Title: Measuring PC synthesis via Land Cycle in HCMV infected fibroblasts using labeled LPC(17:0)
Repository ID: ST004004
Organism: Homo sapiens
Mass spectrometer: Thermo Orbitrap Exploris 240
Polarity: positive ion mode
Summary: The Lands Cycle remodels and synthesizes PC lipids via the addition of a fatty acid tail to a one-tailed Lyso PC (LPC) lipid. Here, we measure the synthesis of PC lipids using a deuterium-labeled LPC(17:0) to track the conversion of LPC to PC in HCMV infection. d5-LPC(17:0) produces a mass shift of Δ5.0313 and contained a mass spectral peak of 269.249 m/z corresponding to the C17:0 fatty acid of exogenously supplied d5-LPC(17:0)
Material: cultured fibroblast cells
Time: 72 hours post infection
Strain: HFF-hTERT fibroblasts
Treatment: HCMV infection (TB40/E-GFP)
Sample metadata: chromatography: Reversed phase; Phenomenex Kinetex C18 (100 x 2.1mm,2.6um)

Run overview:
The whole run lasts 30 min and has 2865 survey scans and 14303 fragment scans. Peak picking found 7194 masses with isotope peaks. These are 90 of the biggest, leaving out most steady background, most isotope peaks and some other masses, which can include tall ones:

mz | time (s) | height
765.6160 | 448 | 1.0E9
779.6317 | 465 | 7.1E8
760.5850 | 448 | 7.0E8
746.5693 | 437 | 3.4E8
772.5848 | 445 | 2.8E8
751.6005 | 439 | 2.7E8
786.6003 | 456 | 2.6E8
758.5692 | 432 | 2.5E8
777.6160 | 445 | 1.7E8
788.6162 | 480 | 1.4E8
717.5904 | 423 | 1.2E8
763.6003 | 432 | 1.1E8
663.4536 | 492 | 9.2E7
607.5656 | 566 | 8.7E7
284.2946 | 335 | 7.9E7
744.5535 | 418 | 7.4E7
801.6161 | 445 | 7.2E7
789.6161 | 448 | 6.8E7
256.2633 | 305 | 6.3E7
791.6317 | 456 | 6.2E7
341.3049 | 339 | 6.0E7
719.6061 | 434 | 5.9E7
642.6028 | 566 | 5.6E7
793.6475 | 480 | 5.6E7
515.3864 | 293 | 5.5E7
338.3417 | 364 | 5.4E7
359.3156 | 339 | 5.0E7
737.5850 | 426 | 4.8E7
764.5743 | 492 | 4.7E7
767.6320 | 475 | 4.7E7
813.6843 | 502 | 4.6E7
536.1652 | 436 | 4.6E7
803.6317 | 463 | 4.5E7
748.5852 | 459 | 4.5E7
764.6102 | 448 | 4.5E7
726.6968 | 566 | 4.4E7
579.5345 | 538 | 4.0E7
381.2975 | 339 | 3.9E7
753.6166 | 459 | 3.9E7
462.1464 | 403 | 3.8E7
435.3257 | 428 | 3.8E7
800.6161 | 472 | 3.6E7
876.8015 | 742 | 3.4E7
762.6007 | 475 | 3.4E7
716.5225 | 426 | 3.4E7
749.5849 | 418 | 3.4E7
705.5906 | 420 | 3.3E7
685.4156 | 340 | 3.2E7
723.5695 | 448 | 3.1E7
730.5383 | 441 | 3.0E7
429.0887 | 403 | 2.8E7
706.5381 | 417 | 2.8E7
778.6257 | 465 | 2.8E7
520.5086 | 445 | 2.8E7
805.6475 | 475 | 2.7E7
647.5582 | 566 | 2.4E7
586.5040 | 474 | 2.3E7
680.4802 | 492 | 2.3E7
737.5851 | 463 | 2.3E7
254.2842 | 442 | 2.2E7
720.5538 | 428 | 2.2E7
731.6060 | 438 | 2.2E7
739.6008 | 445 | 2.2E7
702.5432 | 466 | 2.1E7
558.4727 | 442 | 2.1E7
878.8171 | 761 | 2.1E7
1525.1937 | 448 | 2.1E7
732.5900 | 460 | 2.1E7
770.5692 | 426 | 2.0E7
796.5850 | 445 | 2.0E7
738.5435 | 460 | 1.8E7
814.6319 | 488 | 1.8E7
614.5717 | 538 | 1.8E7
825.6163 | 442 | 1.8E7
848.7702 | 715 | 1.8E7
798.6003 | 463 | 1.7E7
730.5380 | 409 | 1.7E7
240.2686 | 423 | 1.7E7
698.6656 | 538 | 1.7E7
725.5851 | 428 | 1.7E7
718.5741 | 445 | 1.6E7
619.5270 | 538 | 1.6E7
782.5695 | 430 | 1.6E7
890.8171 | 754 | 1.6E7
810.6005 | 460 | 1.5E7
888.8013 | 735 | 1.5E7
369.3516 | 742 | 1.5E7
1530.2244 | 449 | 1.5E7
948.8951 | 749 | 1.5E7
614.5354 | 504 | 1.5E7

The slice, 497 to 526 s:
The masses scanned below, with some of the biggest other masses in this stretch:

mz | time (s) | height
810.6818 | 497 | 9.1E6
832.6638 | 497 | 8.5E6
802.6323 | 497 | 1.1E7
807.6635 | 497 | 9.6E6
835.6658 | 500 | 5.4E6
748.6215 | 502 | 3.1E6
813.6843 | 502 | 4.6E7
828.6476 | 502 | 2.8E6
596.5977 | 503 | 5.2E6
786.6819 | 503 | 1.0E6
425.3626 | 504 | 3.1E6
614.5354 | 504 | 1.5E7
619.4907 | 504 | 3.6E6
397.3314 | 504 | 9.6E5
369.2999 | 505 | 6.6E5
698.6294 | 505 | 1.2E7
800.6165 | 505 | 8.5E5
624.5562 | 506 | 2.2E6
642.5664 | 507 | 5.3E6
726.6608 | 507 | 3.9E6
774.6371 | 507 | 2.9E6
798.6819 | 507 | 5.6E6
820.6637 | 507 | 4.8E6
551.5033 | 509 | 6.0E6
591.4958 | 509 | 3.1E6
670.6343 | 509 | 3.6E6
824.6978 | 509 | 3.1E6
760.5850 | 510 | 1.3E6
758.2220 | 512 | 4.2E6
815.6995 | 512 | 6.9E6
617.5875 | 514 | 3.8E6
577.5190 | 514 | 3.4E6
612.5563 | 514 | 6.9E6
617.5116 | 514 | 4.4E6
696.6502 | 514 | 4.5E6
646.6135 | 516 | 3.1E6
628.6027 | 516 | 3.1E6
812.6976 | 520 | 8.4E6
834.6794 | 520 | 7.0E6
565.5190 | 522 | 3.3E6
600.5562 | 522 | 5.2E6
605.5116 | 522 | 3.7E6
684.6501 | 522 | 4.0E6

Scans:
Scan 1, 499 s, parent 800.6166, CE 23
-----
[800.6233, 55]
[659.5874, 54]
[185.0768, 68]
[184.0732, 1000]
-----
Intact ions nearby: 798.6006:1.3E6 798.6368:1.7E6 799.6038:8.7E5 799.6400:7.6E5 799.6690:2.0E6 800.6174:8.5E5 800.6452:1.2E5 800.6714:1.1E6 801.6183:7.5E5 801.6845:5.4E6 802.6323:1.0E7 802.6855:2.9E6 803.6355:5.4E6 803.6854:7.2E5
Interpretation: C45H87NO8P+; most likely C45H86NO8P as [M+H]+. No structure assigned.
Annotated peaks: 184.0732: C5H15NO4P+; 800.6233: C45H87NO8P+ (precursor)

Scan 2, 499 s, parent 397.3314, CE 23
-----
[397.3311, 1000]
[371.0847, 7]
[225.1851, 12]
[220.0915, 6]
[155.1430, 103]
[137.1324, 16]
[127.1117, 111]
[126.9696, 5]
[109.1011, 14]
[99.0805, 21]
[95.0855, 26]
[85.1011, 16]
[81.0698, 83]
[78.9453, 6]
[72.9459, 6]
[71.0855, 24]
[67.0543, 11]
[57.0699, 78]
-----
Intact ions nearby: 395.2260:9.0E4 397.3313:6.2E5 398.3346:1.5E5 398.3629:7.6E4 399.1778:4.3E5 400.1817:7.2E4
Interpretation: Composition C24H45O4+; not identified further. Likely class: Fatty Acyls. May be an in-source fragment.
Annotated peaks: 57.0699: C4H9+; 67.0543: C5H7+; 71.0855: C5H11+; 81.0698: C6H9+; 85.1011: C6H13+; 95.0855: C7H11+; 99.0805: C6H11O+; 109.1011: C8H13+; 127.1117: C8H15O+; 137.1324: C10H17+; 155.1430: C10H19O+; 225.1851: C14H25O2+; 397.3311: C24H45O4+ (precursor)

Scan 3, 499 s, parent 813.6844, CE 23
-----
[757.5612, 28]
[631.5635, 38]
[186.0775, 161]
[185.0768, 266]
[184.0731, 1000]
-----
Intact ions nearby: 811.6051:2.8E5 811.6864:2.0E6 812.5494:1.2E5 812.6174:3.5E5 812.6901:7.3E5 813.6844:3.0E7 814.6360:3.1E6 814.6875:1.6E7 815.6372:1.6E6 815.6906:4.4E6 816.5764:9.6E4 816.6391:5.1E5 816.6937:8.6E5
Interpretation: sphingomyelin; SM 42:2;O2; C47H93N2O6P; [M+H]+.
Annotated peaks: 184.0731: C5H15NO4P+

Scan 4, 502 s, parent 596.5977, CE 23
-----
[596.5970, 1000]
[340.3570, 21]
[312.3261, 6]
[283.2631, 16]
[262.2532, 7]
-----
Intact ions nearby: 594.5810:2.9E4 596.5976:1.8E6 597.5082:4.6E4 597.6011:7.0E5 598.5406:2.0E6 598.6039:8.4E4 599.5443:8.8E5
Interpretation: Composition C38H78NO3+; not identified further.
Ranked candidates for C38H77NO3 [M+H]+: pentatriacontan-18-yl N-(2-hydroxyethyl)carbamate, CCCCCCCCCCCCCCCCCC(CCCCCCCCCCCCCCCCC)OC(=O)NCCO 15%; something else 85%
Annotated peaks: 262.2532: C18H32N+; 283.2631: C18H35O2+; 312.3261: C20H42NO+; 340.3570: C22H46NO+; 596.5970: C38H78NO3+ (precursor)

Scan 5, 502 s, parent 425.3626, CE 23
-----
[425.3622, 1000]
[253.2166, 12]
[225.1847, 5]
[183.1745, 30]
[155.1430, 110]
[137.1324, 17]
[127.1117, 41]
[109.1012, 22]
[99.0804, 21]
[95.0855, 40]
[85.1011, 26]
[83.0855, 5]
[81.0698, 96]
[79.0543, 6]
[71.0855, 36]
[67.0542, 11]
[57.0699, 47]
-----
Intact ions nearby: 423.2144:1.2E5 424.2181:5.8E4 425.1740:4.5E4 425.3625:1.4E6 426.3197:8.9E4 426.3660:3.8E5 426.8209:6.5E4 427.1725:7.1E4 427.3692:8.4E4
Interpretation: Composition C26H49O4+; not identified further. May be an in-source fragment.
Annotated peaks: 57.0699: C4H9+; 67.0542: C5H7+; 71.0855: C5H11+; 79.0543: C6H7+; 81.0698: C6H9+; 83.0855: C6H11+; 85.1011: C6H13+; 95.0855: C7H11+; 99.0804: C6H11O+; 109.1012: C8H13+; 127.1117: C8H15O+; 137.1324: C10H17+; 155.1430: C10H19O+; 183.1745: C12H23O+; 225.1847: C14H25O2+; 253.2166: C16H29O2+; 425.3622: C26H49O4+ (precursor)

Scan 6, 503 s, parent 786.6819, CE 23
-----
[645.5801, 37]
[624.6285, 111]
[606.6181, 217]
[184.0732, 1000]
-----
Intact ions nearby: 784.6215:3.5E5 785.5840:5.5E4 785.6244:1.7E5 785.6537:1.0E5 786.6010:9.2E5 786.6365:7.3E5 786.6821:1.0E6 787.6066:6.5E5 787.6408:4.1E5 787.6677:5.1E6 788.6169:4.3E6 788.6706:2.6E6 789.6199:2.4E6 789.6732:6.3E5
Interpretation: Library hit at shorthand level: HexCer 40:0;O2 | C46H91NO8 | [M+H]+.
Annotated peaks: 606.6181: C40H80NO2+; 624.6285: C40H82NO3+

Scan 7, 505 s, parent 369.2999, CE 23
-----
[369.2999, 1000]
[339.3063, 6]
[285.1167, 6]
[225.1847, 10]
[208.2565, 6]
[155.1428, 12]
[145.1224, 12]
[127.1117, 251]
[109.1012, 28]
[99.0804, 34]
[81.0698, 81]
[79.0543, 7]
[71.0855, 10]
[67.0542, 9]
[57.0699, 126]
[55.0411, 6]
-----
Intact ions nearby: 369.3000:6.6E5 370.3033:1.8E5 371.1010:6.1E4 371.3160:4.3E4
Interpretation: Composition C22H41O4+; not identified further.
Annotated peaks: 57.0699: C4H9+; 81.0698: C6H9+; 99.0804: C6H11O+; 109.1012: C8H13+; 127.1117: C8H15O+; 145.1224: C8H17O2+; 155.1428: C10H19O+; 225.1847: C14H25O2+; 369.2999: C22H41O4+ (precursor)

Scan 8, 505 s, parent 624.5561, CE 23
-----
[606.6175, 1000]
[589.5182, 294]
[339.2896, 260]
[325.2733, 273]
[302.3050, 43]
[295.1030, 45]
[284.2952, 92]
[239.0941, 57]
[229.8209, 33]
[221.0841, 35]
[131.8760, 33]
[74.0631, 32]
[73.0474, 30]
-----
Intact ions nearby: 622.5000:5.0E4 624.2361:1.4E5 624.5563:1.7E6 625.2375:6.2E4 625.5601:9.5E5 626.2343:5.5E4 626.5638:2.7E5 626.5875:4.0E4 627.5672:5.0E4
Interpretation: DG 17:1_18:1, C38H70O5, [M+NH4]+; diacylglycerol by its class-specific fragments. Chain lengths come from the fragments; sn-positions and double-bond positions are open.
Annotated peaks: 284.2952: C18H38NO+; 302.3050: C18H40NO2+; 325.2733: C20H37O3+; 339.2896: C21H39O3+; 589.5182: C38H69O4+ (H2O + NH3 lost)

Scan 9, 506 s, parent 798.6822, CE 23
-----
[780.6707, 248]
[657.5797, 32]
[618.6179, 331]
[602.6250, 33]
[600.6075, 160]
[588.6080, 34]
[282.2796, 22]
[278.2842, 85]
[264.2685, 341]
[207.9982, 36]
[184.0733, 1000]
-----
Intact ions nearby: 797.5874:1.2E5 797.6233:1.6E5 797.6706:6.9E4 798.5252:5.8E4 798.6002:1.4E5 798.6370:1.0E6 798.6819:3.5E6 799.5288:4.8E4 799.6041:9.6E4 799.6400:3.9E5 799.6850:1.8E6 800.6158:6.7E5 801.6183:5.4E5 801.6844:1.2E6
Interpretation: hexosylceramide; HexCer 18:1;O2/23:0; C47H91NO8; [M+H]+.
Annotated peaks: 264.2685: C18H34N+; 278.2842: C19H36N+; 600.6075: C41H78NO+; 618.6179: C41H80NO2+; 780.6707: C47H90NO7+ (H2O lost)

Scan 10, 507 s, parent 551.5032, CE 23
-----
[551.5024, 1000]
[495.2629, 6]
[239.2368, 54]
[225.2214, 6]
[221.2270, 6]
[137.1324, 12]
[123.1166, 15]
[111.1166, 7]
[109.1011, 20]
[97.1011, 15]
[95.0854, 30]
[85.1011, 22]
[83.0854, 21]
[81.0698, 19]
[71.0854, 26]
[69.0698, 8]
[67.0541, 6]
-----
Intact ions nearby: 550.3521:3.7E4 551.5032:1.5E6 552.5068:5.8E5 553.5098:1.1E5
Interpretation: Composition C35H67O4+; not identified further. Likely class: Glycerolipids.
Annotated peaks: 67.0541: C5H7+; 69.0698: C5H9+; 71.0854: C5H11+; 81.0698: C6H9+; 83.0854: C6H11+; 85.1011: C6H13+; 95.0854: C7H11+; 97.1011: C7H13+; 109.1011: C8H13+; 111.1166: C8H15+; 123.1166: C9H15+; 137.1324: C10H17+; 221.2270: C16H29+; 225.2214: C15H29O+; 239.2368: C16H31O+; 551.5024: C35H67O4+ (precursor)

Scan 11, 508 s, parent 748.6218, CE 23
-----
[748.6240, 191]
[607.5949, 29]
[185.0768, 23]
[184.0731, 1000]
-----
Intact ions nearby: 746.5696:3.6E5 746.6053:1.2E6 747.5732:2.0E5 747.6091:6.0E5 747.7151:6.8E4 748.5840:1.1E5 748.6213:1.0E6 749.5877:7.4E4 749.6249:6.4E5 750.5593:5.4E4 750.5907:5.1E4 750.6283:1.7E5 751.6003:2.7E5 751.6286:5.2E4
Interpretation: [M+H]+ of PC O-34:0, C42H86NO7P.
Annotated peaks: 184.0731: C5H15NO4P+; 748.6240: C42H87NO7P+ (precursor)

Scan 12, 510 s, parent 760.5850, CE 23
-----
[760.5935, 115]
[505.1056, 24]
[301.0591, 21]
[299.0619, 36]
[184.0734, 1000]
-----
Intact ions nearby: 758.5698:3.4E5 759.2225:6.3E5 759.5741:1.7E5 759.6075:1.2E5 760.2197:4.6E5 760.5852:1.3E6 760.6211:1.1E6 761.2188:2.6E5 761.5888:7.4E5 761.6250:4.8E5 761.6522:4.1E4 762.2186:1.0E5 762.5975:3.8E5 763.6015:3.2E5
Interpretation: C42H83NO8P+; most likely C42H82NO8P as [M+H]+. No structure assigned.
Annotated peaks: 184.0734: C5H15NO4P+; 760.5935: C42H83NO8P+ (precursor)

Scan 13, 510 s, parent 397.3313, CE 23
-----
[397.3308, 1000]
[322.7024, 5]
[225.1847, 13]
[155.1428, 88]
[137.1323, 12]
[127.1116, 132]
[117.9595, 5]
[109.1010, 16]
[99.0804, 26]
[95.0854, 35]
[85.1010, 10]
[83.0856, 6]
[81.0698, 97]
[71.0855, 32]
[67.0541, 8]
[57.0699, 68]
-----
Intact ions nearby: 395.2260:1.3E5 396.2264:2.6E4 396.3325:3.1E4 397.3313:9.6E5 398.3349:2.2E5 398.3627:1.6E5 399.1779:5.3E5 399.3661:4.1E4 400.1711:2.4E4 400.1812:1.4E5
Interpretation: Composition C24H45O4+; not identified further.
Annotated peaks: 57.0699: C4H9+; 67.0541: C5H7+; 71.0855: C5H11+; 81.0698: C6H9+; 83.0856: C6H11+; 85.1010: C6H13+; 95.0854: C7H11+; 99.0804: C6H11O+; 109.1010: C8H13+; 127.1116: C8H15O+; 137.1323: C10H17+; 155.1428: C10H19O+; 225.1847: C14H25O2+; 397.3308: C24H45O4+ (precursor)

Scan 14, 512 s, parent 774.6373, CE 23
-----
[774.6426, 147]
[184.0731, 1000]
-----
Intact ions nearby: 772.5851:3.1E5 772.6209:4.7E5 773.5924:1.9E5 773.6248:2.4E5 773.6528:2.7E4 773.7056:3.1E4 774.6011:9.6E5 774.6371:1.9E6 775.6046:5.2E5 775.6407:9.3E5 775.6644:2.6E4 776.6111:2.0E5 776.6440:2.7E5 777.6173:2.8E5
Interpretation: C44H89NO7P+; most likely C44H88NO7P as [M+H]+. No structure assigned. Likely class: Glycerophospholipids.
Annotated peaks: 184.0731: C5H15NO4P+; 774.6426: C44H89NO7P+ (precursor)

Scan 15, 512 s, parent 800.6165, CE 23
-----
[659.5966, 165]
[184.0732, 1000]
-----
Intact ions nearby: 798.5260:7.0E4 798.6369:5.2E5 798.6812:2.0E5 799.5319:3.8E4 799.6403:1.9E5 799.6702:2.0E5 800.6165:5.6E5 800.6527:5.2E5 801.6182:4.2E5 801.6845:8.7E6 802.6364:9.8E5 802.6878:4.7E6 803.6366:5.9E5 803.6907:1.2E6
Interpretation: Composition C45H87NO8P+; not identified further.
Annotated peaks: 184.0732: C5H15NO4P+; 659.5966: C43H79O4+

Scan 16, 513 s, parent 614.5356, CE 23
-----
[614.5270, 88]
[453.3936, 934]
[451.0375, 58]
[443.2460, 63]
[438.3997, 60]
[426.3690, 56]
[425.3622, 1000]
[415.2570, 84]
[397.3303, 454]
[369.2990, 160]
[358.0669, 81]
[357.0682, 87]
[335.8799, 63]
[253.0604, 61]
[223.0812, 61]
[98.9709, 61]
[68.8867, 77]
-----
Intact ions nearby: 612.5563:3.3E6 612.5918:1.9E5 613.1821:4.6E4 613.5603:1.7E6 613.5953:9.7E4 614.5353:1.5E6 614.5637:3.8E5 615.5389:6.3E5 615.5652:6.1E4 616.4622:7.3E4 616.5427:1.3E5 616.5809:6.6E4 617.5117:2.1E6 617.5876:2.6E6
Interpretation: C36H72NO6+; most likely C36H68O6 as [M+NH4]+. No structure assigned.
Annotated peaks: 369.2990: C22H41O4+; 397.3303: C24H45O4+; 425.3622: C26H49O4+; 453.3936: C28H53O4+

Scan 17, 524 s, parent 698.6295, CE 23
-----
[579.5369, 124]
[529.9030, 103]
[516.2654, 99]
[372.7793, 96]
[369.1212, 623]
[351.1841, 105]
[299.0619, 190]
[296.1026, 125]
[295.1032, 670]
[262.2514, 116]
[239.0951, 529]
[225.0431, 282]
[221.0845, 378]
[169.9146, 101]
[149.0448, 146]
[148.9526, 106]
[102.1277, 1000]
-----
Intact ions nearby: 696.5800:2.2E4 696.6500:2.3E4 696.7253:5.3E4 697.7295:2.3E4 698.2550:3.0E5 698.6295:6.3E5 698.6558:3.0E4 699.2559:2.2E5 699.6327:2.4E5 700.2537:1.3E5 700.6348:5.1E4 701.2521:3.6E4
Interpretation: Ion formula probably C42H84NO6+. This scan alone may not settle the call.

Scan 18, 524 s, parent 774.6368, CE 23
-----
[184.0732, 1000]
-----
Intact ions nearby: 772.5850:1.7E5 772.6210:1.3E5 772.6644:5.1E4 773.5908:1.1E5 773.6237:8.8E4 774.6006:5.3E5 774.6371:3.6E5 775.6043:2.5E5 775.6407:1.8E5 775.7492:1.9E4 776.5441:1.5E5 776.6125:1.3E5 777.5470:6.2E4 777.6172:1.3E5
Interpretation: Probably PC O-36:1, C44H88NO7P, as [M+H]+. The spectrum may be mixed.
Annotated peaks: 184.0732: C5H15NO4P+

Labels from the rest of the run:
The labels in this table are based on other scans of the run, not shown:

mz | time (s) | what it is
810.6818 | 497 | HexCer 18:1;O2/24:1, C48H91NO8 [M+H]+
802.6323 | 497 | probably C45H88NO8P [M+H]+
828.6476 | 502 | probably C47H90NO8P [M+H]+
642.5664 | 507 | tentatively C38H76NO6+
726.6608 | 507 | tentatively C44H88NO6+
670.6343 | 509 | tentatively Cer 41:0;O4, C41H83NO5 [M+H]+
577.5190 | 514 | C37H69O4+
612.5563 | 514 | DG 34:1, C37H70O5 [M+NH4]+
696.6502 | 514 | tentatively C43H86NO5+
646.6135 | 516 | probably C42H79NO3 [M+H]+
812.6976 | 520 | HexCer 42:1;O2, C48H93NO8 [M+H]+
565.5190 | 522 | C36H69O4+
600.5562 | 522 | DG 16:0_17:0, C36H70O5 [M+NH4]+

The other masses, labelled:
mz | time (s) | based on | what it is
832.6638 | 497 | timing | probably [M+Na]+ of the molecule that gives 810.6818 (HexCer 18:1;O2/24:1)
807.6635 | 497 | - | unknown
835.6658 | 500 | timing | probably [M+Na]+ of the molecule that gives 813.6843 (SM 42:2;O2)
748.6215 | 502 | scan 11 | PC O-34:0, C42H86NO7P [M+H]+
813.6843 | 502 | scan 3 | SM 42:2;O2, C47H93N2O6P [M+H]+
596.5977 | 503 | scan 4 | C38H78NO3+
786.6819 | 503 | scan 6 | putatively HexCer 40:0;O2, C46H91NO8 [M+H]+
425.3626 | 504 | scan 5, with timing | C26H49O4+, probably an in-source fragment of the molecule that gives 614.5354 (C36H68O6)
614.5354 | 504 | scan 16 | probably C36H68O6 [M+NH4]+
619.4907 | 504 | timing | probably [M+Na]+ of the molecule that gives 614.5354 (C36H68O6)
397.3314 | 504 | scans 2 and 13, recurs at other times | C24H45O4+ (perhaps background, or a peak's tail)
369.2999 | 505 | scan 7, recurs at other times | C22H41O4+ (perhaps background, or a peak's tail)
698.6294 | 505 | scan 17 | tentatively C42H84NO6+
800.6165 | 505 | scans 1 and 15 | probably C45H86NO8P [M+H]+
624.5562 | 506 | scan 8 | DG 17:1_18:1, C38H70O5 [M+NH4]+
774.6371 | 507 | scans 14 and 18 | likely PC O-36:1, C44H88NO7P [M+H]+ (the spectrum may be mixed)
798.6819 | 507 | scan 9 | HexCer 18:1;O2/23:0, C47H91NO8 [M+H]+
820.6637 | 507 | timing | probably [M+Na]+ of the molecule that gives 798.6819 (HexCer 18:1;O2/23:0)
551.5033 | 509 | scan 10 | C35H67O4+
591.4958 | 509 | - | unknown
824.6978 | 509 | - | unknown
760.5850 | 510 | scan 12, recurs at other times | probably C42H82NO8P [M+H]+ (perhaps background, or a peak's tail)
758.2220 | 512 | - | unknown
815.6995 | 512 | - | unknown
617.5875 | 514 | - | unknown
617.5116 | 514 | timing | probably [M+Na]+ of the molecule that gives 612.5563 (DG 34:1)
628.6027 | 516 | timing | probably [M+H-H2O]+ of the molecule that gives 646.6135 (C42H79NO3)
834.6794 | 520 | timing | probably [M+Na]+ of the molecule that gives 812.6976 (HexCer 42:1;O2)
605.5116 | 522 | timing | probably [M+Na]+ of the molecule that gives 600.5562 (DG 16:0_17:0)
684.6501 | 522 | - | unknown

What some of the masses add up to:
- At 497 s, 2 masses probably come from one molecule, HexCer 18:1;O2/24:1 (C48H91NO8): 810.6818 [M+H]+ and 832.6638 [M+Na]+.
- At 502 s, 2 masses probably come from one molecule, SM 42:2;O2 (C47H93N2O6P): 813.6843 [M+H]+ and 835.6658 [M+Na]+.
- At 504 s, 3 masses probably come from one molecule, C36H68O6: 614.5354 [M+NH4]+, 619.4907 [M+Na]+ and 425.3626 fragment.
- At 507 s, 2 masses probably come from one molecule, HexCer 18:1;O2/23:0 (C47H91NO8): 798.6819 [M+H]+ and 820.6637 [M+Na]+.
- At 514 s, 2 masses probably come from one molecule, DG 34:1 (C37H70O5): 612.5563 [M+NH4]+ and 617.5116 [M+Na]+.
- At 516 s, 2 masses probably come from one molecule, C42H79NO3: 646.6135 [M+H]+ and 628.6027 [M+H-H2O]+.
- At 520 s, 2 masses probably come from one molecule, HexCer 42:1;O2 (C48H93NO8): 812.6976 [M+H]+ and 834.6794 [M+Na]+.
- At 522 s, 2 masses probably come from one molecule, DG 16:0_17:0 (C36H70O5): 600.5562 [M+NH4]+ and 605.5116 [M+Na]+.